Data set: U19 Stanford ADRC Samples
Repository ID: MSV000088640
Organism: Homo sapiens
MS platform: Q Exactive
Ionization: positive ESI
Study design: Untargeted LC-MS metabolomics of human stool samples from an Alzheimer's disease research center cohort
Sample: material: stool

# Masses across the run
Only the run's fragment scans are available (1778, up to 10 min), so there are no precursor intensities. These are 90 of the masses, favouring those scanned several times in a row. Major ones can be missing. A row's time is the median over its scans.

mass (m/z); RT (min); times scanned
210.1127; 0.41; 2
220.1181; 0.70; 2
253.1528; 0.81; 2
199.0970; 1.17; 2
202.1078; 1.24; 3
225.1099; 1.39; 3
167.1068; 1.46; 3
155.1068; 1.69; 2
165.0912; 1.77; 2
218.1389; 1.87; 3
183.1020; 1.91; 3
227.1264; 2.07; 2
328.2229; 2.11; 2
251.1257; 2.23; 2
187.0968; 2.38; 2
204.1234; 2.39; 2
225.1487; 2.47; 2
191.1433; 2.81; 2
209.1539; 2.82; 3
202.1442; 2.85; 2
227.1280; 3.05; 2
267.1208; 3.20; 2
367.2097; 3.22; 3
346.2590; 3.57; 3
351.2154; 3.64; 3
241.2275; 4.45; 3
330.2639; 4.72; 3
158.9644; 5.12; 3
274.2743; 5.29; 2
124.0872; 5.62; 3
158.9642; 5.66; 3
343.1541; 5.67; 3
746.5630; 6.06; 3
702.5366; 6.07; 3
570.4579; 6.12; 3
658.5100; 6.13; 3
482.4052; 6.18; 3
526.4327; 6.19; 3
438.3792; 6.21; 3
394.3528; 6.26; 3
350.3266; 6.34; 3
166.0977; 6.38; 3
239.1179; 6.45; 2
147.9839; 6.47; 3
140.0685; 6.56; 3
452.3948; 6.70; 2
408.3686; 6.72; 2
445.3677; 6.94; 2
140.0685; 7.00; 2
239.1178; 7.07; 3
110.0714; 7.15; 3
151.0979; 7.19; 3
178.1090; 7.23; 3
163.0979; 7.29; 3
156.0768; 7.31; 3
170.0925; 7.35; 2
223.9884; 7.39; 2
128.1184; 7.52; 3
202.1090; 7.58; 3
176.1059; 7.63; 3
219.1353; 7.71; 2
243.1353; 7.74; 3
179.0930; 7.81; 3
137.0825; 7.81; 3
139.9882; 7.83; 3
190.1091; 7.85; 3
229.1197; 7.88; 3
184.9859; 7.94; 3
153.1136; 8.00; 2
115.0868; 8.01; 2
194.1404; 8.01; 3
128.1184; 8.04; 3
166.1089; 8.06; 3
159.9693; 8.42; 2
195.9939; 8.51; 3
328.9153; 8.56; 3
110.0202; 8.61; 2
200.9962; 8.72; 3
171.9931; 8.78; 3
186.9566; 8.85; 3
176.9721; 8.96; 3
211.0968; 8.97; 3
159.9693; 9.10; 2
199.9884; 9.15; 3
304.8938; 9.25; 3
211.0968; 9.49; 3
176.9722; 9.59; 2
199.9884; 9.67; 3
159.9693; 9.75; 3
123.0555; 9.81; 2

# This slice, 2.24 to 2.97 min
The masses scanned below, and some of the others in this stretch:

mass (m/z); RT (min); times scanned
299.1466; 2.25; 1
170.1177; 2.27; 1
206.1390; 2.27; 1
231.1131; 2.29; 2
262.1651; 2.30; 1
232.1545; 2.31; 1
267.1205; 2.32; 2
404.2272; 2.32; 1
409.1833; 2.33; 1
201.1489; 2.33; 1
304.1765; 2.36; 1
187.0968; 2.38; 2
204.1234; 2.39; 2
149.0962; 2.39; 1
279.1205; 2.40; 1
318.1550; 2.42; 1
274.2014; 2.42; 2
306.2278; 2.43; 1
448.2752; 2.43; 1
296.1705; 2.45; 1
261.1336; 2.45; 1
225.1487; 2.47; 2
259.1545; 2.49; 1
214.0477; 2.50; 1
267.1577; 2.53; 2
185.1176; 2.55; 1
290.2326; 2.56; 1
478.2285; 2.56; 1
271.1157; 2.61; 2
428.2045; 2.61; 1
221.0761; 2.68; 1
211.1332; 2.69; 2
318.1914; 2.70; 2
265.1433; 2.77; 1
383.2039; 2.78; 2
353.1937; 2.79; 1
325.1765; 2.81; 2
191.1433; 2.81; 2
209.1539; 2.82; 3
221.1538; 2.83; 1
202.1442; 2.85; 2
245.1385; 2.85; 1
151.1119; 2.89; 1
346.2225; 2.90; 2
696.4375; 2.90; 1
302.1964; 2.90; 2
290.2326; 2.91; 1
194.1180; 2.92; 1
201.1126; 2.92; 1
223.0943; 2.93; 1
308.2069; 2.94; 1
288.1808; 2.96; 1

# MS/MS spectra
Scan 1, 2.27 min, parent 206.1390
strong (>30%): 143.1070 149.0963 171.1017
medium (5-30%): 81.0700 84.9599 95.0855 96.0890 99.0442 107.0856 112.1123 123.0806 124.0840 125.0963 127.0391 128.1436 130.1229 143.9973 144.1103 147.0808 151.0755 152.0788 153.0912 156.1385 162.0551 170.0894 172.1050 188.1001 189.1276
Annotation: Ion C9H20NO4+, likely [M+NH4]+ of C9H16O4; structure open.
Annotated peaks:
81.0700 = C6H9+
95.0855 = C7H11+
99.0442 = C5H7O2+
107.0856 = C8H11+
123.0806 = C8H11O+
125.0963 = C8H13O+
143.1070 = C8H15O2+ (loss of CH5NO2)
153.0912 = C9H13O2+ (loss of 2 H2O + NH3)
171.1017 = C9H15O3+ (loss of H2O + NH3)

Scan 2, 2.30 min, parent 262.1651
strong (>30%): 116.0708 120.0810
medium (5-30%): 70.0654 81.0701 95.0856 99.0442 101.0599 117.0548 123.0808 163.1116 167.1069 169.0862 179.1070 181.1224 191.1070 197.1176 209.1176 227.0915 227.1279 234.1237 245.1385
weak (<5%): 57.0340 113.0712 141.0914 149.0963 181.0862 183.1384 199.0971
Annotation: Ion formula probably C12H24NO5+.
Annotated peaks:
70.0654 = C4H8N+ (loss of C8H16O5)
81.0701 = C6H9+ (loss of C6H15NO5)
95.0856 = C7H11+ (loss of C5H13NO5)
99.0442 = C5H7O2+ (loss of C7H17NO3)
101.0599 = C5H9O2+ (loss of C7H15NO3)
116.0708 = C5H10NO2+ (loss of C7H14O3)
117.0548 = C5H9O3+ (loss of C7H15NO2)
120.0810 = C8H10N+
123.0808 = C8H11O+
141.0914 = C8H13O2+ (loss of C4H11NO3)
163.1116 = C11H15O+
167.1069 = C10H15O2+
169.0862 = C9H13O3+
179.1070 = C11H15O2+
181.1224 = C11H17O2+
191.1070 = C12H15O2+
197.1176 = C11H17O3+
209.1176 = C12H17O3+ (loss of 2 H2O + NH3)
227.1279 = C12H19O4+ (loss of H2O + NH3)
245.1385 = C12H21O5+ (loss of NH3)

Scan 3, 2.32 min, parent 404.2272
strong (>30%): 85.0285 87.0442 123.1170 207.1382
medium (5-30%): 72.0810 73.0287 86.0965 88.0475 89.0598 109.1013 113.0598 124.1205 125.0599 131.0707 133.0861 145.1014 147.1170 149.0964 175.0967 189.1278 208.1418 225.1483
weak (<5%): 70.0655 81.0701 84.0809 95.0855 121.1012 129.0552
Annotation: Ion C19H34NO8+, likely [M+NH4]+ of C19H30O8; structure open. Likely class: Prenol lipids.
Chance of each structure for C19H30O8 [M+NH4]+:
0.23 CC(=O)C=C(O)C1=C(C)CC(OC2OC(CO)C(O)C(O)C2O)CC1(C)C
0.08 CC(=O)C=CC12OC1(C)CC(OC1OC(CO)C(O)C(O)C1O)CC2(C)C
0.06 Sonchuionoside C, CC(=O)C=CC1=C(C)C(O)C(OC2OC(CO)C(O)C(O)C2O)CC1(C)C
0.04 Citroside A, CC(=O)C=C=C1C(C)(C)CC(O)CC1(C)OC1OC(CO)C(O)C(O)C1O
0.59 something else
Annotated peaks:
73.0287 = C3H5O2+
85.0285 = C4H5O2+
87.0442 = C4H7O2+
89.0598 = C4H9O2+
95.0855 = C7H11+
109.1013 = C8H13+
113.0598 = C6H9O2+
123.1170 = C9H15+
125.0599 = C7H9O2+
129.0552 = C6H9O3+
131.0707 = C6H11O3+
133.0861 = C6H13O3+
145.1014 = C11H13+
147.1170 = C11H15+
149.0964 = C10H13O+
175.0967 = C8H15O4+
189.1278 = C13H17O+
207.1382 = C13H19O2+ (loss of C6H15NO6)
225.1483 = C13H21O3+ (loss of C6H13NO5)

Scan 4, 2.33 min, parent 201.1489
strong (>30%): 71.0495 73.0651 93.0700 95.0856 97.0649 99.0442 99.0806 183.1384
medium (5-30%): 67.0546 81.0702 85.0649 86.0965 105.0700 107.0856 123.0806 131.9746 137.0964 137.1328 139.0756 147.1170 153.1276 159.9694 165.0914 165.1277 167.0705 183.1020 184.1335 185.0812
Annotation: Formula only (level 4): ion C11H21O3+; adduct uncertain.
Annotated peaks:
67.0546 = C5H7+ (loss of C6H14O3)
71.0495 = C4H7O+ (loss of C7H14O2)
73.0651 = C4H9O+ (loss of C7H12O2)
81.0702 = C6H9+ (loss of C5H12O3)
85.0649 = C5H9O+ (loss of C6H12O2)
93.0700 = C7H9+
95.0856 = C7H11+ (loss of C4H10O3)
97.0649 = C6H9O+ (loss of C5H12O2)
99.0442 = C5H7O2+ (loss of C6H14O)
99.0806 = C6H11O+ (loss of C5H10O2)
105.0700 = C8H9+
107.0856 = C8H11+
123.0806 = C8H11O+
137.0964 = C9H13O+
137.1328 = C10H17+ (loss of CH2O2 + H2O)
139.0756 = C8H11O2+
147.1170 = C11H15+ (loss of 3 H2O)
153.1276 = C10H17O+ (loss of CH4O2)
165.1277 = C11H17O+ (loss of 2 H2O)
183.1384 = C11H19O2+ (loss of H2O)

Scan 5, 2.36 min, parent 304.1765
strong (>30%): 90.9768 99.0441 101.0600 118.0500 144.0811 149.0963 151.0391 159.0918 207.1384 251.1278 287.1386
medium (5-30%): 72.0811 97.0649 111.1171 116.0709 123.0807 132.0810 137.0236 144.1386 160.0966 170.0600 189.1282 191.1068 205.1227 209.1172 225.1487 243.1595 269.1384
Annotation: Small ions: 159.0918 C10H11N2+, 144.1386 C8H18NO+, 123.0807 C8H11O+, 118.0500 C4H8NO3+, 116.0709 C5H10NO2+, 111.1171 C8H15+, 101.0600 C5H9O2+, 99.0441 C5H7O2+, 97.0649 C6H9O+, 72.0811 C4H10N+. Possible markers: 159.0918 (tryptophan immonium). No formula scored well. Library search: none.

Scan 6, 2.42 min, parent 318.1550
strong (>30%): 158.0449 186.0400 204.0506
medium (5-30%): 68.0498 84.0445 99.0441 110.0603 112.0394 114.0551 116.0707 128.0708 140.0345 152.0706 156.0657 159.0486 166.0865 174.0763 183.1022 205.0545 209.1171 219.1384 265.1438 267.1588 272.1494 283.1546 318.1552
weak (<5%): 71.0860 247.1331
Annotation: The ion is C14H24NO7+.
Annotated peaks:
68.0498 = C4H6N+
71.0860 = C5H11+
84.0445 = C4H6NO+
99.0441 = C5H7O2+
110.0603 = C6H8NO+
112.0394 = C5H6NO2+
114.0551 = C5H8NO2+
116.0707 = C5H10NO2+
128.0708 = C6H10NO2+ (loss of C8H14O5)
140.0345 = C6H6NO3+ (loss of C8H18O4)
152.0706 = C8H10NO2+ (loss of C6H14O5)
156.0657 = C7H10NO3+ (loss of C7H14O4)
158.0449 = C6H8NO4+ (loss of C8H16O3)
166.0865 = C9H12NO2+ (loss of C5H12O5)
174.0763 = C7H12NO4+ (loss of C7H12O3)
183.1022 = C10H15O3+ (loss of C4H9NO4)
186.0400 = C7H8NO5+ (loss of C7H16O2)
204.0506 = C7H10NO6+ (loss of C7H14O)
209.1171 = C12H17O3+ (loss of C2H7NO4)
272.1494 = C13H22NO5+ (loss of CH2O2)
318.1552 = precursor

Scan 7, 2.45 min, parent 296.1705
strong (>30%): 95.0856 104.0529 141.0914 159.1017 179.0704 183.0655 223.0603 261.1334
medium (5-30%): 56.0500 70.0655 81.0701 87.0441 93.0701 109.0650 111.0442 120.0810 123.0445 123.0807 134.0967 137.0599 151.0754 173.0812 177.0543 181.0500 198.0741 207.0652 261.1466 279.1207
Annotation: Neutral losses: H2O + NH3 to 261.1334. Small ions: 159.1017 C8H15O3+, 95.0856 C7H11+, 93.0701 C7H9+, 87.0441 C4H7O2+, 81.0701 C6H9+, 70.0655 C4H8N+, 56.0500 C3H6N+. Possible markers: 70.0655 (proline immonium). No formula scored well. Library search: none.

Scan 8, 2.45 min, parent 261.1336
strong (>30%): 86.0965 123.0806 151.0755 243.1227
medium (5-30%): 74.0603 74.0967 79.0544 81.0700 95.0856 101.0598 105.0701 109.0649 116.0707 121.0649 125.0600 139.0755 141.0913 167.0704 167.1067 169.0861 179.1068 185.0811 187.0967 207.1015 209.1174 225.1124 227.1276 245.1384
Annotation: Neutral losses: H2O to 243.1227, 2 H2O to 225.1124, 3 H2O to 207.1015, C6H12O6 to 81.0700. Small ions: 141.0913 C8H13O2+, 125.0600 C7H9O2+, 123.0806 C8H11O+, 116.0707 C5H10NO2+, 109.0649 C7H9O+, 101.0598 C5H9O2+, 95.0856 C7H11+, 86.0965 C5H12N+, 81.0700 C6H9+, 79.0544 C6H7+, 74.0967 C4H12N+, 74.0603 C3H8NO+. Possible markers: 86.0965 (leucine or isoleucine immonium). No formula scored well. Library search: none.

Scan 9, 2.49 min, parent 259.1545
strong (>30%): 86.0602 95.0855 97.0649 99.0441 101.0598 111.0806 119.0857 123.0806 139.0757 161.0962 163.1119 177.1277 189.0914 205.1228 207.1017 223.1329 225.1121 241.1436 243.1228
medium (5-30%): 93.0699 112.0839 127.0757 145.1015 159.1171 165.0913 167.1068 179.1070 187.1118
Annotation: The ion is C13H23O5+.
Annotated peaks:
93.0699 = C7H9+ (loss of C6H14O5)
95.0855 = C7H11+ (loss of C6H12O5)
97.0649 = C6H9O+ (loss of C7H14O4)
99.0441 = C5H7O2+ (loss of C8H16O3)
101.0598 = C5H9O2+ (loss of C8H14O3)
111.0806 = C7H11O+ (loss of C6H12O4)
119.0857 = C9H11+
123.0806 = C8H11O+ (loss of C5H12O4)
127.0757 = C7H11O2+ (loss of C6H12O3)
139.0757 = C8H11O2+ (loss of C5H12O3)
145.1015 = C11H13+
159.1171 = C12H15+
161.0962 = C11H13O+
163.1119 = C11H15O+
165.0913 = C10H13O2+
167.1068 = C10H15O2+ (loss of C3H8O3)
177.1277 = C12H17O+
179.1070 = C11H15O2+
187.1118 = C13H15O+
189.0914 = C12H13O2+
205.1228 = C13H17O2+ (loss of 3 H2O)
207.1017 = C12H15O3+
223.1329 = C13H19O3+ (loss of 2 H2O)
225.1121 = C12H17O4+
241.1436 = C13H21O4+ (loss of H2O)
243.1228 = C12H19O5+ (loss of CH4)

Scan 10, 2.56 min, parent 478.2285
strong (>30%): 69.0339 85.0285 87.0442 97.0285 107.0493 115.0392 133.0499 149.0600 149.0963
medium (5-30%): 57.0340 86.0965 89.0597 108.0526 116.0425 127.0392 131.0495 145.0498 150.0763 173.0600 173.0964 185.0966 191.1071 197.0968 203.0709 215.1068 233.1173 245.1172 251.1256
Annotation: The ion is C21H36NO11+. Likely class: Fatty Acyls.
Annotated peaks:
57.0340 = C3H5O+
69.0339 = C4H5O+
85.0285 = C4H5O2+
87.0442 = C4H7O2+
89.0597 = C4H9O2+
97.0285 = C5H5O2+
107.0493 = C7H7O+
115.0392 = C5H7O3+
127.0392 = C6H7O3+
131.0495 = C9H7O+
133.0499 = C5H9O4+
145.0498 = C6H9O4+
149.0600 = C9H9O2+
149.0963 = C10H13O+
150.0763 = C5H12NO4+
173.0600 = C11H9O2+
173.0964 = C12H13O+
185.0966 = C13H13O+
191.1071 = C12H15O2+
197.0968 = C14H13O+
203.0709 = C12H11O3+
215.1068 = C14H15O2+
233.1173 = C14H17O3+
245.1172 = C15H17O3+

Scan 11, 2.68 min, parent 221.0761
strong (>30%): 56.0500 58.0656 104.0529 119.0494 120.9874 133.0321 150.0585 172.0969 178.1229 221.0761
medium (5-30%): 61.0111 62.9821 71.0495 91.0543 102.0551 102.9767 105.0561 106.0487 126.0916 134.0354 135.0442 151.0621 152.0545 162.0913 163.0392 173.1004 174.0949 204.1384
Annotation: Small ions: 102.0551 C4H8NO2+, 91.0543 C7H7+, 58.0656 C3H8N+, 56.0500 C3H6N+. No formula scored well. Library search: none.

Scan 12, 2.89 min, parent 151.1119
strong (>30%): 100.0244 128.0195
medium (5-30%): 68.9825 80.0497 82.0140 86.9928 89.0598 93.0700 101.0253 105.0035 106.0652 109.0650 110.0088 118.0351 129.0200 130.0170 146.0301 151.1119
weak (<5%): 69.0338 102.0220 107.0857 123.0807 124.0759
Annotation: The ion is C10H15O+. Some main peaks are unassigned, so the spectrum may be mixed.

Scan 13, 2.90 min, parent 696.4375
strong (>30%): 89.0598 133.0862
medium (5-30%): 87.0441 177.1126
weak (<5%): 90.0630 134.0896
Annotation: [M+NH4]+ of C30H62O16, probably HO-PEG15-OH, OCCOCCOCCOCCOCCOCCOCCOCCOCCOCCOCCOCCOCCOCCOCCO. Likely class: Organooxygen compounds.
Chance of each structure for C30H62O16 [M+NH4]+:
0.88 HO-PEG15-OH, OCCOCCOCCOCCOCCOCCOCCOCCOCCOCCOCCOCCOCCOCCOCCO
0.12 something else
Annotated peaks:
87.0441 = C4H7O2+
89.0598 = C4H9O2+
133.0862 = C6H13O3+
177.1126 = C8H17O4+

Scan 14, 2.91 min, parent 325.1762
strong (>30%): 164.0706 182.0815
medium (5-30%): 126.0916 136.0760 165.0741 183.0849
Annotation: Ion formula probably C16H25N2O5+. This ion alone may not settle the call.
Annotated peaks:
126.0916 = C7H12NO+ (loss of C9H13NO4)
136.0760 = C8H10NO+ (loss of C8H15NO4)
164.0706 = C9H10NO2+ (loss of C7H15NO3)
182.0815 = C9H12NO3+ (loss of C7H13NO2)

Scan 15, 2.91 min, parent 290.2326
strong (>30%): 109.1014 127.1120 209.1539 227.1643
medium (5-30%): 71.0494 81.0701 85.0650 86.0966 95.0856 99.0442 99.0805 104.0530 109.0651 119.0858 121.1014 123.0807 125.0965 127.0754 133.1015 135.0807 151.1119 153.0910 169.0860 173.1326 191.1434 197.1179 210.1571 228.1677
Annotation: Ion C15H32NO4+, likely [M+NH4]+ of C15H28O4; structure open.
Annotated peaks:
71.0494 = C4H7O+
81.0701 = C6H9+
85.0650 = C5H9O+
95.0856 = C7H11+
99.0442 = C5H7O2+
99.0805 = C6H11O+ (loss of C9H21NO3)
109.0651 = C7H9O+
109.1014 = C8H13+
119.0858 = C9H11+
121.1014 = C9H13+
123.0807 = C8H11O+
125.0965 = C8H13O+
127.0754 = C7H11O2+
127.1120 = C8H15O+ (loss of C7H17NO3)
133.1015 = C10H13+
135.0807 = C9H11O+
151.1119 = C10H15O+
153.0910 = C9H13O2+
173.1326 = C13H17+
191.1434 = C13H19O+
209.1539 = C13H21O2+
227.1643 = C13H23O3+

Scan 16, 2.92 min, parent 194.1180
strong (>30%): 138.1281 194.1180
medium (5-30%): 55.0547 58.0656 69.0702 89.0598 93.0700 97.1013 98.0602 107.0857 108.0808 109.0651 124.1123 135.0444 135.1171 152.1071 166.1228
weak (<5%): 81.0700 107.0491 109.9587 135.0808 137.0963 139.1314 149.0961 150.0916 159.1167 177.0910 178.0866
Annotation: Ion C11H16NO2+, likely [M+H]+ of C11H15NO2; structure open. This scan alone may not settle the call.
Chance of each structure for C11H17NO3 [M+H-H2O]+:
0.11 isoproterenol, CC(C)NCC(O)c1ccc(O)c(O)c1
0.89 something else
Annotated peaks:
55.0547 = C4H7+ (loss of C7H9NO2)
58.0656 = C3H8N+ (loss of C8H8O2)
69.0702 = C5H9+ (loss of C6H7NO2)
81.0700 = C6H9+ (loss of C5H7NO2)
93.0700 = C7H9+ (loss of C4H7NO2)
97.1013 = C7H13+ (loss of C4H3NO2)
98.0602 = C5H8NO+ (loss of C6H8O)
107.0491 = C7H7O+ (loss of C4H9NO)
107.0857 = C8H11+ (loss of C3H5NO2)
108.0808 = C7H10N+ (loss of C4H6O2)
109.0651 = C7H9O+ (loss of C4H7NO)
124.1123 = C8H14N+ (loss of C3H2O2)
135.0444 = C8H7O2+ (loss of C3H9N)
135.0808 = C9H11O+ (loss of C2H5NO)
135.1171 = C10H15+ (loss of CHNO2)
137.0963 = C9H13O+ (loss of C2H3NO)
138.1281 = C9H16N+ (loss of C2O2)
149.0961 = C10H13O+ (loss of CH3NO)
150.0916 = C9H12NO+ (loss of C2H4O)
152.1071 = C9H14NO+ (loss of C2H2O)
166.1228 = C10H16NO+ (loss of CO)
177.0910 = C11H13O2+ (loss of NH3)
178.0866 = C10H12NO2+ (loss of CH4)
194.1180 = precursor

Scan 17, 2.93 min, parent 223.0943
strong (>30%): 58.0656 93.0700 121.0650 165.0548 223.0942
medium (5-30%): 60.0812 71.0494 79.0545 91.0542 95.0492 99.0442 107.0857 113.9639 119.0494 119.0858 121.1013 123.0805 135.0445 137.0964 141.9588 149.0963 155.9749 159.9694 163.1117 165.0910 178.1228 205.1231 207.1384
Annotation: Ion C10H16NaO4+, likely [M+Na]+ of C10H16O4; structure open.

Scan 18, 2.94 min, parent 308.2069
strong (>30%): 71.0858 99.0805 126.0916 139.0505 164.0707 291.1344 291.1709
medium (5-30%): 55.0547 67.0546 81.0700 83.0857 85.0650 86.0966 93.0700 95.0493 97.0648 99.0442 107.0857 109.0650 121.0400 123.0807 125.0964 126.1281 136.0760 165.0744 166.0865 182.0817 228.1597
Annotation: Ion formula probably C14H30NO6+. This scan alone may not settle the call.
Annotated peaks:
55.0547 = C4H7+
67.0546 = C5H7+
71.0858 = C5H11+
81.0700 = C6H9+
83.0857 = C6H11+
85.0650 = C5H9O+
93.0700 = C7H9+
95.0493 = C6H7O+
97.0648 = C6H9O+
99.0442 = C5H7O2+
99.0805 = C6H11O+
107.0857 = C8H11+
109.0650 = C7H9O+
123.0807 = C8H11O+
125.0964 = C8H13O+
164.0707 = C9H10NO2+
166.0865 = C9H12NO2+
228.1597 = C12H22NO3+

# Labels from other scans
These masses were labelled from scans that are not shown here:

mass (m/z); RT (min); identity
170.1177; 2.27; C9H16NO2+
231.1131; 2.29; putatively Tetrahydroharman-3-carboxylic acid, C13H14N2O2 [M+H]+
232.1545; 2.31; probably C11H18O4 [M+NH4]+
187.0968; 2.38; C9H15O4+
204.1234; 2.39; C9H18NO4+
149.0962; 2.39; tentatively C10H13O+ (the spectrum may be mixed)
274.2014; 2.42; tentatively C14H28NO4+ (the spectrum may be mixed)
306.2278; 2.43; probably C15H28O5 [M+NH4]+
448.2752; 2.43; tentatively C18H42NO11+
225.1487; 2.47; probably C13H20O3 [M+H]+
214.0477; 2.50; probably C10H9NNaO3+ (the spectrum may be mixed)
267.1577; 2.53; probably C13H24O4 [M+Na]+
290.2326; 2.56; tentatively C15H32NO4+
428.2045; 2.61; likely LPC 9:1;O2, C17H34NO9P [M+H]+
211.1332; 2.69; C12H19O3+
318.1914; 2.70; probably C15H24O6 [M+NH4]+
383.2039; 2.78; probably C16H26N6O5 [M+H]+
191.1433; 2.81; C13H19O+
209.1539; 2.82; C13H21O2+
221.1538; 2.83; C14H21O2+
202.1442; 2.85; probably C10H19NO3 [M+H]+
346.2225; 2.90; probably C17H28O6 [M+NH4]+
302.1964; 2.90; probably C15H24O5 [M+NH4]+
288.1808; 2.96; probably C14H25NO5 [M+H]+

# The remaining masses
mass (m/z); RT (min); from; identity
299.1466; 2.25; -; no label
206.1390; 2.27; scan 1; probably C9H16O4 [M+NH4]+
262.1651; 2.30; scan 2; tentatively C12H24NO5+
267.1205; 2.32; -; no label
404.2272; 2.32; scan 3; probably C19H30O8 [M+NH4]+
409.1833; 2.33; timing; probably [M+Na]+ of the molecule that gives 404.2272 (C19H30O8)
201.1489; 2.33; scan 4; C11H21O3+
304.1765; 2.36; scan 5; no label
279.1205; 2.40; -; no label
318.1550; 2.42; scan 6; C14H24NO7+
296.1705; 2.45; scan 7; no label
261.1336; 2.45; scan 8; no label
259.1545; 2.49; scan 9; C13H23O5+
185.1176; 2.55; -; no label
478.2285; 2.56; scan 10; C21H36NO11+
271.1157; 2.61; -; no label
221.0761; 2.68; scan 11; no label
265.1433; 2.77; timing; probably [M+H-2H2O]+ of the molecule that gives 318.1914 (C15H24O6)
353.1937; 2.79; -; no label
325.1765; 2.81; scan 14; tentatively C16H25N2O5+
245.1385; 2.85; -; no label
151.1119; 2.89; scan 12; probably C10H15O+ (the spectrum may be mixed)
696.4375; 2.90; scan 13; likely HO-PEG15-OH, C30H62O16 [M+NH4]+, usually a lab contaminant
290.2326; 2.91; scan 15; probably C15H28O4 [M+NH4]+
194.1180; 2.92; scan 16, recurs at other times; probably C11H15NO2 [M+H]+ (perhaps background, or a peak's tail)
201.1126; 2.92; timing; probably [M+H]+ of the molecule that gives 223.0943 (C10H16O4)
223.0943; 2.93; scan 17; probably C10H16O4 [M+Na]+
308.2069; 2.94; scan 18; tentatively C14H30NO6+

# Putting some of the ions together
- At 2.32 min, 2 masses probably come from one molecule, C19H30O8: 404.2272 [M+NH4]+ and 409.1833 [M+Na]+.
- At 2.70 min, 2 masses probably come from one molecule, C15H24O6: 318.1914 [M+NH4]+ and 265.1433 [M+H-2H2O]+.
- At 2.93 min, 2 masses probably come from one molecule, C10H16O4: 223.0943 [M+Na]+ and 201.1126 [M+H]+.